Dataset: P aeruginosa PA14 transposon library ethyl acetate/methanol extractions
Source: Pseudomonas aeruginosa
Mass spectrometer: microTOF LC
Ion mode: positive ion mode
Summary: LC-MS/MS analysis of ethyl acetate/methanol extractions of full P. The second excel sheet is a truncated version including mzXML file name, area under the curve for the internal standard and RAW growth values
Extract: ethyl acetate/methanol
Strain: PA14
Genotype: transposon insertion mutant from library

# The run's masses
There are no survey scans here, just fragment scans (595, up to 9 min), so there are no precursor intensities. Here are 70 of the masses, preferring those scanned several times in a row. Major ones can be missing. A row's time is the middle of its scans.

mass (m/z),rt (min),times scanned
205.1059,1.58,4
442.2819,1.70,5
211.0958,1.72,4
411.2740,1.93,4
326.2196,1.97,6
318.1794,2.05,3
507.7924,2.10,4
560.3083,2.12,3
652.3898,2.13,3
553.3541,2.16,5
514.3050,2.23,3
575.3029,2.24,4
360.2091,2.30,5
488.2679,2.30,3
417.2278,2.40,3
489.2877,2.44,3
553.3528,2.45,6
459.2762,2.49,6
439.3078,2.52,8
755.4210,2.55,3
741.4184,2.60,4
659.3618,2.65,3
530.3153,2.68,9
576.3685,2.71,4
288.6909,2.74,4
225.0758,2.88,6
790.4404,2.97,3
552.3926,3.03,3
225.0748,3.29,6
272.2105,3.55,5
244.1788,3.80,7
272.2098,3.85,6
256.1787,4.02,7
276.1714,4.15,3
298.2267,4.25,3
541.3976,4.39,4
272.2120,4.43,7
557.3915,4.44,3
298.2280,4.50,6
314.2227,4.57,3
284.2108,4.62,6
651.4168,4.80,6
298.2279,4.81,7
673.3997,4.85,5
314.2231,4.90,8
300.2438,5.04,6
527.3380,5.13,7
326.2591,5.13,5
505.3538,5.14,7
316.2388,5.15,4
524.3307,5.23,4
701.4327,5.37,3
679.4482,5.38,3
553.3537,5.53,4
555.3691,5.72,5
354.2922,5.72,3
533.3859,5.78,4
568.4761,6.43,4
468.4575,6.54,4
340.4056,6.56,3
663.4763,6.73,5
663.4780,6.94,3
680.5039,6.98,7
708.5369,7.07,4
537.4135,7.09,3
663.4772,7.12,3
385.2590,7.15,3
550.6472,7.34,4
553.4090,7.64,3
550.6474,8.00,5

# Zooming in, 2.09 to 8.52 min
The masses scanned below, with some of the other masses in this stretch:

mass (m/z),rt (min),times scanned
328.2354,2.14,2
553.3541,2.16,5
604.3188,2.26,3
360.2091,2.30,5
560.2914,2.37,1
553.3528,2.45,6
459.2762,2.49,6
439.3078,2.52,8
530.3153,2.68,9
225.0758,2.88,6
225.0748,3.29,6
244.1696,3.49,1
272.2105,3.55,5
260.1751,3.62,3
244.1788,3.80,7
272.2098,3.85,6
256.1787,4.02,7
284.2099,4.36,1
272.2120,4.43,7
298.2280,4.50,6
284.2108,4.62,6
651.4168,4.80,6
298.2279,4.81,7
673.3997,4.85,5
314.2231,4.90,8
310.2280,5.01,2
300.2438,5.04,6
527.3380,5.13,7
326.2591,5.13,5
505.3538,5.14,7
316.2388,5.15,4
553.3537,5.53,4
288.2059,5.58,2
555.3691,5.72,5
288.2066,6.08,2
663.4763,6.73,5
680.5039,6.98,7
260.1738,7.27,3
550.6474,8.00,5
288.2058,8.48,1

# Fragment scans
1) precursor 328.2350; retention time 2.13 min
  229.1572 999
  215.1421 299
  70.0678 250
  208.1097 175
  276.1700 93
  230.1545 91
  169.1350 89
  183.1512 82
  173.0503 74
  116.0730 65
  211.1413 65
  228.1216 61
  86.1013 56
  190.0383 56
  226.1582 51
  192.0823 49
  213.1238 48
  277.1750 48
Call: Best ion formula, uncertain: C14H34NO7+. This spectrum alone may not be enough to confirm it. Much of the strong signal is not assigned to this ion.

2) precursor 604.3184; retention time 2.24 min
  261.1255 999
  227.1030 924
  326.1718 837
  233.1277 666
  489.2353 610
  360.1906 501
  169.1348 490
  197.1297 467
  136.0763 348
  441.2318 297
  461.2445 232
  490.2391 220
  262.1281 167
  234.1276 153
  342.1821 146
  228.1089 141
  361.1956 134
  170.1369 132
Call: Tentatively CC(C)C(N)C(=O)N1CCCC1C(=O)NC(Cc1ccc(O)cc1)C(=O)N1CCCC1C(=O)NC(CCC(N)=O)C(=O)O or a related isomer (C29H42N6O8, [M+H]+). Class: Polypeptides. The selected precursor is its M+1 isotope peak.

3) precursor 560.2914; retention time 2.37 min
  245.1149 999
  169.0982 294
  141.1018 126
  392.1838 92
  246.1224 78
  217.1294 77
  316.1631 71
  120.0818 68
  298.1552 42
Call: Likely formula C24H41N5O10 ([M+H]+, ion C24H42N5O10+). A better scan would help confirm this.
Possible structures for C24H41N5O10 [M+H]+ (probability): 0.10 CCC(C)C(NC(=O)C(CCC(=O)O)NC(=O)C(N)C(C)O)C(=O)N1CCCC1C(=O)NC(C(=O)O)C(C)O (in silico) | 0.06 CC(C)CC(NC(=O)C(CCC(=O)O)NC(=O)C(N)C(C)O)C(=O)N1CCCC1C(=O)NC(C(=O)O)C(C)O (in silico) | 0.84 not listed
Peak formulas, by exact mass: m/z 298.1552 C17H20N3O2+ | m/z 217.1294 C8H17N4O3+ | m/z 169.0982 C8H13N2O2+ | m/z 141.1018 C7H13N2O+ | m/z 120.0818 C8H10N+

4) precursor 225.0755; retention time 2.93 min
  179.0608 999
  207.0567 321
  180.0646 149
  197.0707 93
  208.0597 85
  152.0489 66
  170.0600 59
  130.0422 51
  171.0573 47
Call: Best ion formula, uncertain: C12H9N4O+.

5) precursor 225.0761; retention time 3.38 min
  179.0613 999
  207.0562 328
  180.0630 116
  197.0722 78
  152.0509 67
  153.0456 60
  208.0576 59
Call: Best ion formula, uncertain: C12H9N4O+.

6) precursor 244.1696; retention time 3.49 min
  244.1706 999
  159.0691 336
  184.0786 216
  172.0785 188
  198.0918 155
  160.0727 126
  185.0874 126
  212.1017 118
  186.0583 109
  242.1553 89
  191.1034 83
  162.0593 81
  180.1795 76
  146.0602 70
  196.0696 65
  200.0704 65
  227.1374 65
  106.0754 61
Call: The ion is C16H22NO+.

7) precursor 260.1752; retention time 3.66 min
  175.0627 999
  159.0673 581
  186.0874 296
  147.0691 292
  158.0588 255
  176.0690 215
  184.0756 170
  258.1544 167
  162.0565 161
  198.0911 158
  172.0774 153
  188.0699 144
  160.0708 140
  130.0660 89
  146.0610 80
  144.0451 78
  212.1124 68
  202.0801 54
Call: Probably not a sample metabolite as such: calcium adduct ion, CaC15H26N+.

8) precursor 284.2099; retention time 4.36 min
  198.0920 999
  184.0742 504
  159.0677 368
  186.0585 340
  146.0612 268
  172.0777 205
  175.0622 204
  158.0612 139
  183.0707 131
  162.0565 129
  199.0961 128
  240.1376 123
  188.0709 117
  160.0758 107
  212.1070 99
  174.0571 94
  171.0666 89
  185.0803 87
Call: Probably not a sample metabolite as such: calcium adduct ion, CaC14H32N2O+.

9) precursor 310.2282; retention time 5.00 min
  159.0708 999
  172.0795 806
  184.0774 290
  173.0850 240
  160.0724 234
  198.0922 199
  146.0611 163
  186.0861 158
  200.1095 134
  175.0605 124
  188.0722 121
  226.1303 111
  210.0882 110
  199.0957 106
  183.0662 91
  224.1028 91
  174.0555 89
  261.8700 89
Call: Probably not a sample metabolite as such: calcium adduct ion, CaC16H34N2O+.

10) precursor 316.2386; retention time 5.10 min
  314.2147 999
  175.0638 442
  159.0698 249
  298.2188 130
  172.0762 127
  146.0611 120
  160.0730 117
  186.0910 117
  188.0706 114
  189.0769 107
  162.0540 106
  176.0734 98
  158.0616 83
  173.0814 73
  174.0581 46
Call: Probably not a sample metabolite as such: calcium adduct ion, CaC15H36N2O2+. A better scan would help confirm this.

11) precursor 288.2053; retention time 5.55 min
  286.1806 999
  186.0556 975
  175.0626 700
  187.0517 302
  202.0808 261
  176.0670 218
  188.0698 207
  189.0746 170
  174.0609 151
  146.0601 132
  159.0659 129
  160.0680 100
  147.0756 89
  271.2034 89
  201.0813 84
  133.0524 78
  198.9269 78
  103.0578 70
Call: Probably not a sample metabolite as such: calcium adduct ion, CaC17H30N+.

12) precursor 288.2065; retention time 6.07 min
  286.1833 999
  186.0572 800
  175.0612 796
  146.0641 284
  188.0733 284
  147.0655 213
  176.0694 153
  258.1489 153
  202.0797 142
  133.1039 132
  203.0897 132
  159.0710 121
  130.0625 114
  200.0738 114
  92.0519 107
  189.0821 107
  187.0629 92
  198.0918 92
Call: Probably not a sample metabolite as such: calcium adduct ion, CaC17H30N+.

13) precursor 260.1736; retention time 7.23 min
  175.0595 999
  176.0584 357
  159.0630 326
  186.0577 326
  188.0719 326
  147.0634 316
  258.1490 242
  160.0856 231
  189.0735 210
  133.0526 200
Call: Probably not a sample metabolite as such: calcium adduct ion, CaC15H26N+. A better scan would help confirm this.

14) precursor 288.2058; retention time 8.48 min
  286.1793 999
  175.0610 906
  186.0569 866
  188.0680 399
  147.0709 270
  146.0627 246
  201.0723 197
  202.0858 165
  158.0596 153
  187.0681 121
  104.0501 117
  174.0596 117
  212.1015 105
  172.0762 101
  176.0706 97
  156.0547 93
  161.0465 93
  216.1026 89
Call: Probably not a sample metabolite as such: calcium adduct ion, CaC17H30N+.

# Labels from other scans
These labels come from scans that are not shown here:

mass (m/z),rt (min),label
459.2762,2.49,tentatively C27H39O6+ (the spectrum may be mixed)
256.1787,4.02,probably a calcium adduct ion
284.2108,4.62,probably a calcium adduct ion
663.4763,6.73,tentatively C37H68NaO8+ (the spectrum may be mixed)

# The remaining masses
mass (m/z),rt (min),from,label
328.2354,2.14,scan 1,tentatively C14H34NO7+ (the spectrum may be mixed)
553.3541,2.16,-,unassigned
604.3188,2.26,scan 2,perhaps an isotope peak of C29H43N6O8+
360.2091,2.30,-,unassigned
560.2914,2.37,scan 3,probably C24H41N5O10 [M+H]+
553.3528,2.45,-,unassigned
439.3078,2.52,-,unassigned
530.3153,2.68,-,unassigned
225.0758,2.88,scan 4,tentatively C12H9N4O+
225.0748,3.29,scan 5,tentatively C12H9N4O+
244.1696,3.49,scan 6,probably C16H22NO+
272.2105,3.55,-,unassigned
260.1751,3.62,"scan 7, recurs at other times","probably a calcium adduct ion (perhaps background, or a peak's tail)"
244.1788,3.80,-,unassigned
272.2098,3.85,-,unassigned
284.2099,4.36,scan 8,probably a calcium adduct ion
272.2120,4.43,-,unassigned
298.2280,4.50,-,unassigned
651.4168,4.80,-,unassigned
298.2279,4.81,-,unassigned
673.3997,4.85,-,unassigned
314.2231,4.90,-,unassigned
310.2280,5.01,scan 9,probably a calcium adduct ion
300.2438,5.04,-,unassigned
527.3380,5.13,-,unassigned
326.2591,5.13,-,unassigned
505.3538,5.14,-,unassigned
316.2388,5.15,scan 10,probably a calcium adduct ion
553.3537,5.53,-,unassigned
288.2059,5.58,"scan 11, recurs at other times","probably a calcium adduct ion (perhaps background, or a peak's tail)"
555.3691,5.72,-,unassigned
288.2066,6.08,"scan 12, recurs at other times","probably a calcium adduct ion (perhaps background, or a peak's tail)"
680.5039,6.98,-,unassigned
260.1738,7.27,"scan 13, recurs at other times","probably a calcium adduct ion (perhaps background, or a peak's tail)"
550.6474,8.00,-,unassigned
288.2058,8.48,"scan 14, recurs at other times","probably a calcium adduct ion (perhaps background, or a peak's tail)"